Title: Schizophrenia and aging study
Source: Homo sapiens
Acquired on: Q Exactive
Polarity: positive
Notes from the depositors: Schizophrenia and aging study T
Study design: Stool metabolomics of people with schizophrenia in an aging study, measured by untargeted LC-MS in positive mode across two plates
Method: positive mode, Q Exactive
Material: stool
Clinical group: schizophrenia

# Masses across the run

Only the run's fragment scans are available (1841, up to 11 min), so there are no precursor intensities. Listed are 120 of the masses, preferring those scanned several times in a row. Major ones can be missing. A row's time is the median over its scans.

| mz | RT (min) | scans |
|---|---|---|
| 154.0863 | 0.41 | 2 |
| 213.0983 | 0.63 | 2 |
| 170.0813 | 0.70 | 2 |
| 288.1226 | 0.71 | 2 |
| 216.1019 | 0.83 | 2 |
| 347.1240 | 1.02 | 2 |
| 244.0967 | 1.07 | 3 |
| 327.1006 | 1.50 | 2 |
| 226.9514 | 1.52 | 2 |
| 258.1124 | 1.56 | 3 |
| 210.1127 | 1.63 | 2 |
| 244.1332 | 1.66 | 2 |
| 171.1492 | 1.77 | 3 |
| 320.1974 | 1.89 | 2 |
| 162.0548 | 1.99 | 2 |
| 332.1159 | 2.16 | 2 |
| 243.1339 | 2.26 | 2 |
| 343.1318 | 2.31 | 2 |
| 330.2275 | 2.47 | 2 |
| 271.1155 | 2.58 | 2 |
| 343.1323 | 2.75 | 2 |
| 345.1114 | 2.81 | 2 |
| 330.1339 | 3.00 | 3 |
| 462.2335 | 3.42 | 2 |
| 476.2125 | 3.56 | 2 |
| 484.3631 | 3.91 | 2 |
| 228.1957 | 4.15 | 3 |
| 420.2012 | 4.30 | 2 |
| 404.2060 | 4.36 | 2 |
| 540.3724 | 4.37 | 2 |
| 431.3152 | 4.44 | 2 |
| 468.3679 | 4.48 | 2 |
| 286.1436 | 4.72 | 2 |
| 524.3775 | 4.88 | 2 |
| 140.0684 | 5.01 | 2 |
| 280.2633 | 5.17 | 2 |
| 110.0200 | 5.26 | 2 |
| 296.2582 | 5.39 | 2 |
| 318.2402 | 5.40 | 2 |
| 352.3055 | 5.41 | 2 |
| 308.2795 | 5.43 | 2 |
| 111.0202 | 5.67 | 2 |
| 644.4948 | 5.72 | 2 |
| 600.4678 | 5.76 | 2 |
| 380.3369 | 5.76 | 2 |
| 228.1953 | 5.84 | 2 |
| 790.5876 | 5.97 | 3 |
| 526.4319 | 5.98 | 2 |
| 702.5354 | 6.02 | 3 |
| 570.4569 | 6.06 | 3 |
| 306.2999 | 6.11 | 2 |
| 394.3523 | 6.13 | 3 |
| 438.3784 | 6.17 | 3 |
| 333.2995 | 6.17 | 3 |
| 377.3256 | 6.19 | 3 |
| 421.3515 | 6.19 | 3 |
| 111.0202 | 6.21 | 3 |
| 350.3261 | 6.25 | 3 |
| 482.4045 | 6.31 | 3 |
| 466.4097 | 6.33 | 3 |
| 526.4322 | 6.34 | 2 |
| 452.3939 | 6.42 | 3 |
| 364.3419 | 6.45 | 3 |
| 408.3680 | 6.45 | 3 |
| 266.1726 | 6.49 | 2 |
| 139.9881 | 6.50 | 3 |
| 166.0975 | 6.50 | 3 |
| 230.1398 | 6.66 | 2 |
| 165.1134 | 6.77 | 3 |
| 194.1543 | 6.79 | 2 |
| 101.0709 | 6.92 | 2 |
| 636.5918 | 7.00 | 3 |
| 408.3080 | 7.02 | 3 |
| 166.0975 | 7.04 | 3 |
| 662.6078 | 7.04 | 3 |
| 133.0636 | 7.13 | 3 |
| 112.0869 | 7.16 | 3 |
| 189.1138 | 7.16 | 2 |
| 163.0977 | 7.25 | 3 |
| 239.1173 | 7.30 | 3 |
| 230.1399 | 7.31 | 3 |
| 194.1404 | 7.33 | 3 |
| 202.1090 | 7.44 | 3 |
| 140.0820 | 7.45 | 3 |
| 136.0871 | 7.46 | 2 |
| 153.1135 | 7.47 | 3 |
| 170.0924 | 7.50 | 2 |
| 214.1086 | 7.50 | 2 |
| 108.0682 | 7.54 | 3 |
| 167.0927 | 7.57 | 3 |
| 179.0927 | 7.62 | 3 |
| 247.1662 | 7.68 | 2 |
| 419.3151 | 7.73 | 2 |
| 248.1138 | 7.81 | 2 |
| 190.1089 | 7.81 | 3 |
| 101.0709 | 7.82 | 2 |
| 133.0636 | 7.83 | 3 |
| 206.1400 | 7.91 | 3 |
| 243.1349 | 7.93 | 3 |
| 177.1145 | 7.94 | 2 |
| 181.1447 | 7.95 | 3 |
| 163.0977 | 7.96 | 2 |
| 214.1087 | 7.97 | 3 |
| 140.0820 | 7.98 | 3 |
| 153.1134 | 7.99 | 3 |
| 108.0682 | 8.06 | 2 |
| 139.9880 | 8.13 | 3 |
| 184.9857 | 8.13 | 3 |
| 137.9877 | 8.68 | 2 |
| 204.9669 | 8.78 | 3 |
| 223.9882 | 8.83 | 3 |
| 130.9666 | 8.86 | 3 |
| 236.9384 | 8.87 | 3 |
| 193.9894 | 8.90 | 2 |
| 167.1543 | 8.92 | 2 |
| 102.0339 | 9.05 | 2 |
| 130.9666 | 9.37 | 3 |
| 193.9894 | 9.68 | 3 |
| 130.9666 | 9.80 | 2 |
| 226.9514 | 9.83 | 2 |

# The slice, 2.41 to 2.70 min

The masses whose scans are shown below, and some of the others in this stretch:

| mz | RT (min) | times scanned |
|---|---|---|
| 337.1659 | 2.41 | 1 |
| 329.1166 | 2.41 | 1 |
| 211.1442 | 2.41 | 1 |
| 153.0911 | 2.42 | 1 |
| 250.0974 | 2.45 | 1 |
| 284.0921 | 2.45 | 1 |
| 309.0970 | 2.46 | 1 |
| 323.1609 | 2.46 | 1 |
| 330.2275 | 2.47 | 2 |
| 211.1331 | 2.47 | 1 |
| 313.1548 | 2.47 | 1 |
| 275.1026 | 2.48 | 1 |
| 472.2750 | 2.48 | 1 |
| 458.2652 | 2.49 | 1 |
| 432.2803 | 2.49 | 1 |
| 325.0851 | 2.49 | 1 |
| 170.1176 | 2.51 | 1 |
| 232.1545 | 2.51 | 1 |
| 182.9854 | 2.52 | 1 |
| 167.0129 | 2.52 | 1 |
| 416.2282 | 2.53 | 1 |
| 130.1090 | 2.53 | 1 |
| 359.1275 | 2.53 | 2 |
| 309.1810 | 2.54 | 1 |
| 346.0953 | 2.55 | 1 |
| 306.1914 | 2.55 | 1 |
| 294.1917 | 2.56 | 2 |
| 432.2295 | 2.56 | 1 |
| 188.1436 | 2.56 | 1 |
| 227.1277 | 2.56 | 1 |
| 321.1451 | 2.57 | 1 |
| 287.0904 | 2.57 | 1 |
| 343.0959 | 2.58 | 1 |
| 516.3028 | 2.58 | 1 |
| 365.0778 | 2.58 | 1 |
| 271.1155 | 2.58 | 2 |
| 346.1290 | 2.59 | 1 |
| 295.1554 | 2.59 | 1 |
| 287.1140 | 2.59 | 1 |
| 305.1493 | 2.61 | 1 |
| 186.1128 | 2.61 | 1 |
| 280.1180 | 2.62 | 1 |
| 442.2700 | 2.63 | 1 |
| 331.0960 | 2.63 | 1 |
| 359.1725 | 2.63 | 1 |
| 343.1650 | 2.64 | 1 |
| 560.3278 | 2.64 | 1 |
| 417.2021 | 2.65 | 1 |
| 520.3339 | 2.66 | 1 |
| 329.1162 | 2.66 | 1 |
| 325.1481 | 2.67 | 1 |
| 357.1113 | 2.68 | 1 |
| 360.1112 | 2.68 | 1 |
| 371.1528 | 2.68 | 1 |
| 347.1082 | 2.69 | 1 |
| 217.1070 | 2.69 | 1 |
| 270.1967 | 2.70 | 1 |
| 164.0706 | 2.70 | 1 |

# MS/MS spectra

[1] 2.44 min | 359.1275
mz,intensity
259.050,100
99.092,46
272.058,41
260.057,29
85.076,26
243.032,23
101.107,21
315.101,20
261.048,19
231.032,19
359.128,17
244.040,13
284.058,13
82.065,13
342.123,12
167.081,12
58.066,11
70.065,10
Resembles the [M+H]+ spectrum of Clozapine N-oxide (C[N+]1([O-])CCN(C2=Nc3cc(Cl)ccc3Nc3ccccc32)CC1, m/z 343.1320); the precursor differs by +O. Formula C18H19ClN4O2, [M+H]+. Reads as an extra oxygen (hydroxylated or oxidized form). The formula is firmer than the structure.
Fragment ions:
m/z 359.128 C18H20ClN4O2+ (precursor)
m/z 315.101 C16H16ClN4O+ loss of C2H4O
m/z 284.058 C15H11ClN3O+ loss of C3H9NO
m/z 272.058 C14H11ClN3O+ loss of C4H9NO
m/z 259.050 C13H10ClN3O+•
m/z 244.040 C13H9ClN2O+•
m/z 243.032 C13H8ClN2O+
m/z 231.032 C12H8ClN2O+
m/z 101.107 C5H13N2+
m/z 99.092 C5H11N2+
m/z 85.076 C4H9N2+
m/z 82.065 C5H8N+
m/z 70.065 C4H8N+
m/z 58.066 C3H8N+

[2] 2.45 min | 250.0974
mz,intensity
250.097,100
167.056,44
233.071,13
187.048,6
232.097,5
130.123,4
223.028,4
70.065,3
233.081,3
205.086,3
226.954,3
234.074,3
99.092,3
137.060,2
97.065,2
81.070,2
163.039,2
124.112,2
Precursor loses NH3 to 233.071. By mass alone: 130.123 C7H16NO+, 124.112 C8H14N+, 99.092 C5H11N2+, 97.065 C6H9O+, 81.070 C6H9+, 70.065 C4H8N+. Formula: undetermined. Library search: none.

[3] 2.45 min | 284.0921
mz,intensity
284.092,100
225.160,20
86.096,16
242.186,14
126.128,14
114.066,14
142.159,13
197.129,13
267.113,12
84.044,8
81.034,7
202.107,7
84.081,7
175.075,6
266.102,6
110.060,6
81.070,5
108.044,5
By mass alone: 114.066 C4H8N3O+, 110.060 C6H8NO+, 108.044 C6H6NO+, 86.096 C5H12N+, 84.081 C5H10N+, 84.044 C4H6NO+, 81.070 C6H9+, 81.034 C5H5O+. Formula: undetermined. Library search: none.

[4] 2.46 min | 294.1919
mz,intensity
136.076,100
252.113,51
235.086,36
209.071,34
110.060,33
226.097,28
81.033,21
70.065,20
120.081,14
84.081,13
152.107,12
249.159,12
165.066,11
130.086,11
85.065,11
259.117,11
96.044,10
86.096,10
By mass alone: 130.086 C6H12NO2+, 86.096 C5H12N+, 85.065 C5H9O+, 84.081 C5H10N+, 81.033 C5H5O+, 70.065 C4H8N+. Formula: undetermined. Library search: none.

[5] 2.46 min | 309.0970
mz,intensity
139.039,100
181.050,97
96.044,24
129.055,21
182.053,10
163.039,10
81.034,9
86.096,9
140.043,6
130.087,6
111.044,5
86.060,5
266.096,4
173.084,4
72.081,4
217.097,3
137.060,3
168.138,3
Ion formula probably C15H17O7+.
Fragment ions:
m/z 181.050 C9H9O4+
m/z 163.039 C9H7O3+
m/z 139.039 C7H7O3+
m/z 129.055 C6H9O3+
m/z 111.044 C6H7O2+
m/z 81.034 C5H5O+

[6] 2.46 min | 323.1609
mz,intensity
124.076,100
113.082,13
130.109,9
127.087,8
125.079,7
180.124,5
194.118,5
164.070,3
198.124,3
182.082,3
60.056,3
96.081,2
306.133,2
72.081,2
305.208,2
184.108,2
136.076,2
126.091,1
C16H23N2O5+; most likely C16H22N2O5 as [M+H]+. No structure assigned. A better scan would help confirm this.
Fragment ions:
m/z 194.118 C11H16NO2+
m/z 127.087 C6H11N2O+
m/z 124.076 C7H10NO+

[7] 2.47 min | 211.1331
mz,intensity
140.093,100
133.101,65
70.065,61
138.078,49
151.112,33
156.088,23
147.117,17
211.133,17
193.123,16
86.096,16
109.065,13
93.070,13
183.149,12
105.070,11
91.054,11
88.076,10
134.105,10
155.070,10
Precursor loses H2O to 193.123, C2H4O2 to 151.112, CH2O2 + H2O to 147.117. By mass alone: 155.070 C8H11O3+, 151.112 C10H15O+, 147.117 C11H15+, 133.101 C10H13+, 109.065 C7H9O+, 105.070 C8H9+, 93.070 C7H9+, 91.054 C7H7+, 88.076 C4H10NO+, 86.096 C5H12N+. Formula: undetermined. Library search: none.

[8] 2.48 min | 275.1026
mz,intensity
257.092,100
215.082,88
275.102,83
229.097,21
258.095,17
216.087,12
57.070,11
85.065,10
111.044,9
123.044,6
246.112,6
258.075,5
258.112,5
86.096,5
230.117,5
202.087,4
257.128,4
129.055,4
C14H15N2O4+; most likely C14H14N2O4 as [M+H]+. No structure assigned.
Fragment ions:
m/z 275.102 C14H15N2O4+ (precursor)
m/z 258.075 C14H12NO4+ loss of NH3
m/z 257.092 C14H13N2O3+ loss of H2O
m/z 229.097 C13H13N2O2+ loss of CH2O2
m/z 215.082 C12H11N2O2+ loss of C2H4O2
m/z 202.087 C12H12NO2+ loss of C2H3NO2
m/z 129.055 C6H9O3+
m/z 123.044 C7H7O2+
m/z 111.044 C6H7O2+
m/z 85.065 C5H9O+
m/z 57.070 C4H9+
Possible structures for C14H14N2O4 [M+H]+ (probability):
O=C(O)CC1NC(C(=O)O)Cc2c1[nH]c1ccccc21 (in silico) 13%
CC1(C(=O)O)NC(C(=O)O)Cc2c1[nH]c1ccccc21 3%
none of these 84%

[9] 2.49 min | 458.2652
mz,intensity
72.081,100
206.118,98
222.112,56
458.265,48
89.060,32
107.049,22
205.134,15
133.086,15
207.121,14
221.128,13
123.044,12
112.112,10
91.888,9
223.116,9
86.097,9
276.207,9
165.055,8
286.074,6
C25H36N3O5+; most likely C25H35N3O5 as [M+H]+. No structure assigned.
Fragment ions:
m/z 458.265 C25H36N3O5+ (precursor)
m/z 276.207 C16H26N3O+
m/z 222.112 C12H16NO3+
m/z 221.128 C12H17N2O2+
m/z 206.118 C12H16NO2+
m/z 205.134 C12H17N2O+
m/z 165.055 C9H9O3+
m/z 123.044 C7H7O2+
m/z 112.112 C7H14N+
m/z 107.049 C7H7O+
m/z 86.097 C5H12N+
m/z 72.081 C4H10N+
Possible structures for C25H35N3O5 [M+H]+ (probability):
NCCCCN(CCCNC(=O)CCc1ccc(O)cc1)C(=O)CCc1ccc(O)c(O)c1 (in silico) 10%
NCCCCN(CCCNC(=O)CCc1ccc(O)c(O)c1)C(=O)CCc1ccc(O)cc1 (in silico) 6%
none of these 84%

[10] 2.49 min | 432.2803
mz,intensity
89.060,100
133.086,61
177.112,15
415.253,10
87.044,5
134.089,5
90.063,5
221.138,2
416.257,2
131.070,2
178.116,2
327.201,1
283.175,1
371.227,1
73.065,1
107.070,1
Likely Nonaethylene glycol, OCCOCCOCCOCCOCCOCCOCCOCCOCCO (C18H38O10, [M+NH4]+). Likely class: Organooxygen compounds.
Fragment ions:
m/z 415.253 C18H39O10+ loss of NH3
m/z 177.112 C8H17O4+ (piece *CCOCCOCCOCCO)
m/z 133.086 C6H13O3+ (piece *CCOCCOCCO)
m/z 89.060 C4H9O2+ (piece *CCOCCO)
m/z 87.044 C4H7O2+
Possible structures for C18H38O10 [M+NH4]+ (probability):
Nonaethylene glycol, OCCOCCOCCOCCOCCOCCOCCOCCOCCO 88%
none of these 12%

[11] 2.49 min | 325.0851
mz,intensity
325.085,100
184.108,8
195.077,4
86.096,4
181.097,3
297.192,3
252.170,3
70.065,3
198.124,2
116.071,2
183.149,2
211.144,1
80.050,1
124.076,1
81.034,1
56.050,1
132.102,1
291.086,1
By mass alone: 124.076 C7H10NO+, 116.071 C5H10NO2+, 86.096 C5H12N+, 81.034 C5H5O+, 80.050 C5H6N+, 70.065 C4H8N+, 56.050 C3H6N+. Formula: undetermined. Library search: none.

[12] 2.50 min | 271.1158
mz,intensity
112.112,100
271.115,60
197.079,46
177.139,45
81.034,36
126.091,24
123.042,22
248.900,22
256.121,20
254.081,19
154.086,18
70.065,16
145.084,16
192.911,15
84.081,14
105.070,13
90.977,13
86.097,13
By mass alone: 154.086 C8H12NO2+, 126.091 C7H12NO+, 112.112 C7H14N+, 105.070 C8H9+, 86.097 C5H12N+, 84.081 C5H10N+, 81.034 C5H5O+, 70.065 C4H8N+. Formula: undetermined. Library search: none.

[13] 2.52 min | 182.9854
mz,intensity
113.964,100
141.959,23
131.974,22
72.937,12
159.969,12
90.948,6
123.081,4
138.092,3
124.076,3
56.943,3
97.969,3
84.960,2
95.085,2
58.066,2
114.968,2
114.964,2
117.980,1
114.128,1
Likely inorganic or metal-containing ion.

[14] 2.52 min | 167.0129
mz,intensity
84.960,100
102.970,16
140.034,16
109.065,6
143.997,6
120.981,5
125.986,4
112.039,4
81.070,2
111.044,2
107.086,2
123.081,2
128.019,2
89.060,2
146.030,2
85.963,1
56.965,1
Likely inorganic or metal-containing ion.

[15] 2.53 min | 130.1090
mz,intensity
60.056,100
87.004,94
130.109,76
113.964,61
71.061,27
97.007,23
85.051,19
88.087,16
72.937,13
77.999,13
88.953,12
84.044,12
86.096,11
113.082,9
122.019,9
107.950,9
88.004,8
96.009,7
C4H12N5+; most likely C4H11N5 as [M+H]+. No structure assigned.

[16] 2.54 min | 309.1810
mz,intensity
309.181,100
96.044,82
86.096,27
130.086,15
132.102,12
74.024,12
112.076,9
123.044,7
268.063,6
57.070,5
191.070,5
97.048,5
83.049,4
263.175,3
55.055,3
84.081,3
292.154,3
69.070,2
Ion formula probably C16H25N2O4+. Likely class: Carboxylic acids and derivatives.
Fragment ions:
m/z 309.181 C16H25N2O4+ (precursor)
m/z 263.175 C15H23N2O2+ loss of CH2O2
m/z 191.070 C11H11O3+
m/z 132.102 C6H14NO2+
m/z 130.086 C6H12NO2+
m/z 123.044 C7H7O2+
m/z 112.076 C6H10NO+
m/z 96.044 C5H6NO+
m/z 86.096 C5H12N+
m/z 83.049 C5H7O+
m/z 74.024 C2H4NO2+
m/z 57.070 C4H9+
m/z 55.055 C4H7+

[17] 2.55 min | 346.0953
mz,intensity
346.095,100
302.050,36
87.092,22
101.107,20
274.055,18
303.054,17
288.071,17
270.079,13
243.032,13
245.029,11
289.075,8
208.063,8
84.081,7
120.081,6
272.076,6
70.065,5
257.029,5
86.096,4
By mass alone: 120.081 C8H10N+, 101.107 C5H13N2+, 87.092 C4H11N2+, 86.096 C5H12N+, 84.081 C5H10N+, 70.065 C4H8N+. Formula: undetermined. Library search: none.

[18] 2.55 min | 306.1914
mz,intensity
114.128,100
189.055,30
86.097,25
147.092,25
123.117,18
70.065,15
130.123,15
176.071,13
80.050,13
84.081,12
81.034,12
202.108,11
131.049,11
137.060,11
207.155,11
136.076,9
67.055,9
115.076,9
[M+H]+ of C14H27NO6; a weak lead is amiprilose, CN(C)CCCOC1C(C(O)CO)OC2OC(C)(C)OC21 or something close to it. A better scan would help confirm this.
Fragment ions:
m/z 202.108 C9H16NO4+
m/z 137.060 C8H9O2+
m/z 136.076 C8H10NO+
m/z 131.049 C9H7O+
m/z 130.123 C7H16NO+
m/z 123.117 C9H15+
m/z 115.076 C6H11O2+
m/z 114.128 C7H16N+
m/z 86.097 C5H12N+
m/z 84.081 C5H10N+
m/z 81.034 C5H5O+
m/z 80.050 C5H6N+
m/z 70.065 C4H8N+
m/z 67.055 C5H7+
Possible structures for C14H27NO6 [M+H]+ (probability):
amiprilose, CN(C)CCCOC1C(C(O)CO)OC2OC(C)(C)OC21 31%
none of these 69%

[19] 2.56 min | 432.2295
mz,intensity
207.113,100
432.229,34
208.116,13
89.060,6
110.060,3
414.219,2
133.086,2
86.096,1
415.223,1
C23H31FN3O4+; most likely C23H30FN3O4 as [M+H]+. No structure assigned.
Fragment ions:
m/z 432.229 C23H31FN3O4+ (precursor)
m/z 207.113 C11H15N2O2+
Possible structures for C23H30FN3O4 [M+H]+ (probability):
Cc1nc2n(c(=O)c1CCN1CCC(C(O)c3ccc(F)cc3O)CC1)CCCC2O (in silico) 13%
none of these 87%

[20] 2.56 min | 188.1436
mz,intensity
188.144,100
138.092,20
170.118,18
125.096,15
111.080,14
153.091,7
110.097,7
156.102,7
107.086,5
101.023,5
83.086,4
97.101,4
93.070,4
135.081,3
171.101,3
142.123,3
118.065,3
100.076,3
Precursor loses C6H6 to 110.097. By mass alone: 118.065 C8H8N+, 110.097 C7H12N+, 107.086 C8H11+, 93.070 C7H9+, 83.086 C6H11+. Formula: undetermined. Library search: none.

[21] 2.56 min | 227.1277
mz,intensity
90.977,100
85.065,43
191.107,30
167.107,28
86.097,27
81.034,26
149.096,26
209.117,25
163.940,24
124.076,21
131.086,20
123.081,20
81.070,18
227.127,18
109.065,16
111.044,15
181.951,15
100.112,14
Precursor loses H2O to 209.117, 2 H2O to 191.107, C2H4O2 to 167.107, C6H10O4 to 81.070. By mass alone: 149.096 C10H13O+, 123.081 C8H11O+, 111.044 C6H7O2+, 109.065 C7H9O+, 86.097 C5H12N+, 85.065 C5H9O+, 81.070 C6H9+, 81.034 C5H5O+. Formula: undetermined. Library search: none.

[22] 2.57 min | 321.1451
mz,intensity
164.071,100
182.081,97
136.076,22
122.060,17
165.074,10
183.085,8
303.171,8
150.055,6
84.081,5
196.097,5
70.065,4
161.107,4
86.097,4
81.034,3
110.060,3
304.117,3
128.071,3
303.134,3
Ion formula probably C16H21N2O5+. This ion alone may not settle the call.
Fragment ions:
m/z 196.097 C10H14NO3+
m/z 182.081 C9H12NO3+
m/z 164.071 C9H10NO2+
m/z 161.107 C10H13N2+
m/z 150.055 C8H8NO2+
m/z 136.076 C8H10NO+
m/z 122.060 C7H8NO+
m/z 84.081 C5H10N+
m/z 70.065 C4H8N+

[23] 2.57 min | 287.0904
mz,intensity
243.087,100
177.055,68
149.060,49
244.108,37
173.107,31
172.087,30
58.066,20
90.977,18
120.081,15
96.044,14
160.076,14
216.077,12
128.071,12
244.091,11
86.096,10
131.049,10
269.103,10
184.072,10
By mass alone: 172.087 C10H10N3+, 128.071 C6H10NO2+, 120.081 C8H10N+, 96.044 C5H6NO+, 86.096 C5H12N+, 58.066 C3H8N+. Formula: undetermined. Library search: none.

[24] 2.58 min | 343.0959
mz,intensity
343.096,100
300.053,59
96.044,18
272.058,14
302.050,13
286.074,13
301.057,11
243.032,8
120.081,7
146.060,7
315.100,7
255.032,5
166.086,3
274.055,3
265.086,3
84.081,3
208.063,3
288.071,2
Precursor loses CO to 315.100. Ranked ion formulas (unconfirmed): C14H19N2O6S+ 0.71. If right, neutral C14H18N2O6S, [M+H]+. If C14H19N2O6S+: assigned product ions: 315.100 C13H19N2O5S+, 300.053 C12H14NO6S+, 286.074 C12H16NO5S+, 272.058 C11H14NO5S+, 255.032 C11H11O5S+, 243.032 C10H11O5S+, 166.086 C9H12NO2+, 146.060 C9H8NO+, 120.081 C8H10N+, 96.044 C5H6NO+, 84.081 C5H10N+. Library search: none.

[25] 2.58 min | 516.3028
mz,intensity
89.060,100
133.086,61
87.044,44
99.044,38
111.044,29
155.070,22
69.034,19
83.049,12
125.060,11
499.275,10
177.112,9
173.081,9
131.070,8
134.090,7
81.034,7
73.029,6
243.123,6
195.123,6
Ion formula probably C22H46NO12+.
Fragment ions:
m/z 499.275 C22H43O12+ loss of NH3
m/z 243.123 C12H19O5+
m/z 195.123 C8H19O5+
m/z 177.112 C8H17O4+
m/z 173.081 C8H13O4+
m/z 155.070 C8H11O3+
m/z 133.086 C6H13O3+
m/z 131.070 C6H11O3+
m/z 125.060 C7H9O2+
m/z 111.044 C6H7O2+
m/z 99.044 C5H7O2+
m/z 89.060 C4H9O2+
m/z 87.044 C4H7O2+
m/z 83.049 C5H7O+
m/z 81.034 C5H5O+
m/z 73.029 C3H5O2+
m/z 69.034 C4H5O+
Possible structures for C22H42O12 [M+NH4]+ (probability):
OCCOCCOCCOCCOC1COC2C(OCCOCCOCCOCCO)COC12 28%
O=C(CCCCC(=O)OCCOCCOCCOCCO)OCCOCCOCCOCCO 6%
OCCOCCOCCOCCOCCOC1COC2C(OCCOCCOCCO)COC12 (in silico) 3%
none of these 63%

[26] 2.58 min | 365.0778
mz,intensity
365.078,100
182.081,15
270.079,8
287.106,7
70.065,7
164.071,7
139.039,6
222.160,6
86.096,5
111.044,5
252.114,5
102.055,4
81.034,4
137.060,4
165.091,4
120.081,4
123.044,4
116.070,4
By mass alone: 139.039 C7H7O3+, 123.044 C7H7O2+, 120.081 C8H10N+, 116.070 C5H10NO2+, 111.044 C6H7O2+, 102.055 C4H8NO2+, 86.096 C5H12N+, 81.034 C5H5O+, 70.065 C4H8N+. Formula: undetermined. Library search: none.

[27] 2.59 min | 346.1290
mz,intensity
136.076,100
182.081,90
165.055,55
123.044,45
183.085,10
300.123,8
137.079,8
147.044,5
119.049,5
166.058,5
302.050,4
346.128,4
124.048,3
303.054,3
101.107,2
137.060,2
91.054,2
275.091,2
The ion is C18H20NO6+.
Fragment ions:
m/z 346.128 C18H20NO6+ (precursor)
m/z 300.123 C17H18NO4+ loss of CH2O2
m/z 182.081 C9H12NO3+
m/z 165.055 C9H9O3+
m/z 147.044 C9H7O2+
m/z 136.076 C8H10NO+
m/z 123.044 C7H7O2+
m/z 119.049 C8H7O+

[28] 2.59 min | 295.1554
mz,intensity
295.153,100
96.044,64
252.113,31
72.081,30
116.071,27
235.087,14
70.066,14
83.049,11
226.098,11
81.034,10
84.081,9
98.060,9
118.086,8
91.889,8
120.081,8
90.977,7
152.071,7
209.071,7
By mass alone: 120.081 C8H10N+, 98.060 C5H8NO+, 96.044 C5H6NO+, 84.081 C5H10N+, 83.049 C5H7O+, 81.034 C5H5O+, 72.081 C4H10N+, 70.066 C4H8N+. Ranked ion formulas (unconfirmed): C17H19N4O+ 0.25. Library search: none.

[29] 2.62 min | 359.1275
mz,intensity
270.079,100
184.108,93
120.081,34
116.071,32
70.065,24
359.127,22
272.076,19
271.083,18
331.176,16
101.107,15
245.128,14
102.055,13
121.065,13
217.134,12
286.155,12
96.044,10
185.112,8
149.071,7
Ion formula probably C18H20ClN4O2+. A better scan would help confirm this.
Fragment ions:
m/z 359.127 C18H20ClN4O2+ (precursor)
m/z 286.155 C16H20N3O2+ loss of C2ClN
m/z 270.079 C15H13ClN3+ loss of C3H7NO2
m/z 245.128 C14H17N2O2+
m/z 217.134 C13H17N2O+
m/z 184.108 C8H14N3O2+
m/z 149.071 C8H9N2O+
m/z 121.065 C8H9O+
m/z 120.081 C8H10N+
m/z 116.071 C5H10NO2+
m/z 102.055 C4H8NO2+
m/z 101.107 C5H13N2+
m/z 96.044 C5H6NO+
m/z 70.065 C4H8N+

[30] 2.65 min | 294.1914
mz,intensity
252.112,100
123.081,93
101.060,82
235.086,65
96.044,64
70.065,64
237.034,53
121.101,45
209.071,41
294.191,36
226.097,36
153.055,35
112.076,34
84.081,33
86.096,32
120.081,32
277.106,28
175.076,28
By mass alone: 101.060 C5H9O2+, 86.096 C5H12N+, 84.081 C5H10N+, 70.065 C4H8N+. Formula: undetermined. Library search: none.

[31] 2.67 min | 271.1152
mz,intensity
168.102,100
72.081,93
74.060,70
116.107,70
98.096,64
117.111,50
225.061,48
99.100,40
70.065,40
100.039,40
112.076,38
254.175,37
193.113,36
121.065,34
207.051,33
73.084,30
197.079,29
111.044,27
By mass alone: 121.065 C8H9O+, 116.107 C6H14NO+, 112.076 C6H10NO+, 100.039 C4H6NO2+, 98.096 C6H12N+, 74.060 C3H8NO+, 72.081 C4H10N+, 70.065 C4H8N+. Formula: undetermined. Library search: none.

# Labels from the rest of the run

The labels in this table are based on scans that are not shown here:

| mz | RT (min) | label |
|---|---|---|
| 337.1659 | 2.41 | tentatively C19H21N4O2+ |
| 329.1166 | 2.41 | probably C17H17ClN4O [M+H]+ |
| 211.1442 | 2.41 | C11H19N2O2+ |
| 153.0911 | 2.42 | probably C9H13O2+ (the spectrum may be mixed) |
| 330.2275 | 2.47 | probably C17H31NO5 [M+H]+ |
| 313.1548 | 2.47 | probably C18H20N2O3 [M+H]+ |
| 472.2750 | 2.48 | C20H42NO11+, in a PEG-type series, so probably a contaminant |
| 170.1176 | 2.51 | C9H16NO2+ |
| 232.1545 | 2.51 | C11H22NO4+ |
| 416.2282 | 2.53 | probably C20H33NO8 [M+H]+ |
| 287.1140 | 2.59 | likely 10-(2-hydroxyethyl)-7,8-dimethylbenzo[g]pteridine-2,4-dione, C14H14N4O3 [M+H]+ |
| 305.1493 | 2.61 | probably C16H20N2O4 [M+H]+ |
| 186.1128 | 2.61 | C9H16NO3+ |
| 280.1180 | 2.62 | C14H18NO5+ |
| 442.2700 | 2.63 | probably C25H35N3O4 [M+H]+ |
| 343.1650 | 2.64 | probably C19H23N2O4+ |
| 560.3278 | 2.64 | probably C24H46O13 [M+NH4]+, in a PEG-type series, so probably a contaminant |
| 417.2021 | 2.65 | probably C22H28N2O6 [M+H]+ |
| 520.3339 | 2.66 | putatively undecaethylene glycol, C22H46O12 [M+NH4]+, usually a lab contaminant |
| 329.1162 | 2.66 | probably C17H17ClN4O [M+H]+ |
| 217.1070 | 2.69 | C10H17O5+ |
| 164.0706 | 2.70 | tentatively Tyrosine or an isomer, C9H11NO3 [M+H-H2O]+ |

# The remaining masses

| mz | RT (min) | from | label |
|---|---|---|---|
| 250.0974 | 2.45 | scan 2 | unknown |
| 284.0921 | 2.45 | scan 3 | unknown |
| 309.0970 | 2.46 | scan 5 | tentatively C15H17O7+ |
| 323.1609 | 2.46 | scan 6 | probably C16H22N2O5 [M+H]+ |
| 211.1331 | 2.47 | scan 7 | unknown |
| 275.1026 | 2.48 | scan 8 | probably C14H14N2O4 [M+H]+ |
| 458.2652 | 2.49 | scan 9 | probably C25H35N3O5 [M+H]+ |
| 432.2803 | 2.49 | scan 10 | likely Nonaethylene glycol, C18H38O10 [M+NH4]+, usually a lab contaminant |
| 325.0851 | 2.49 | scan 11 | unknown |
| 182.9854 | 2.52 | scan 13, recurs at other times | probably an inorganic or metal-containing ion (perhaps background, or a peak's tail) |
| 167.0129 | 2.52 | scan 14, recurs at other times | probably an inorganic or metal-containing ion (perhaps background, or a peak's tail) |
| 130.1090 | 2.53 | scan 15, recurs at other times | probably C4H11N5 [M+H]+ (perhaps background, or a peak's tail) |
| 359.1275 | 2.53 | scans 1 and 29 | probably C18H19ClN4O2 [M+H]+ |
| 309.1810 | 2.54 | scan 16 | tentatively C16H25N2O4+ |
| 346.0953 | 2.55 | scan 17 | unknown |
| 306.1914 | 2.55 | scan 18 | tentatively amiprilose or an isomer, C14H27NO6 [M+H]+ |
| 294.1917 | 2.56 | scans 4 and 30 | unknown |
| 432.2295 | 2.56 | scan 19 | probably C23H30FN3O4 [M+H]+ |
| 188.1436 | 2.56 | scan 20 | unknown |
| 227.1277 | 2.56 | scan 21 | unknown |
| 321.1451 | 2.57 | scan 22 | tentatively C16H21N2O5+ |
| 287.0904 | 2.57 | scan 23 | unknown |
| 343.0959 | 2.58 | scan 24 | unknown |
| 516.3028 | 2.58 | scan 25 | tentatively C22H46NO12+, in a PEG-type series, so probably a contaminant |
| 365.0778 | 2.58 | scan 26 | unknown |
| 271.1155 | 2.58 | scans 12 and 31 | unknown |
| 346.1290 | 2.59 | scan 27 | C18H20NO6+ |
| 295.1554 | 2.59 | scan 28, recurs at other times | unknown (perhaps background, or a peak's tail) |
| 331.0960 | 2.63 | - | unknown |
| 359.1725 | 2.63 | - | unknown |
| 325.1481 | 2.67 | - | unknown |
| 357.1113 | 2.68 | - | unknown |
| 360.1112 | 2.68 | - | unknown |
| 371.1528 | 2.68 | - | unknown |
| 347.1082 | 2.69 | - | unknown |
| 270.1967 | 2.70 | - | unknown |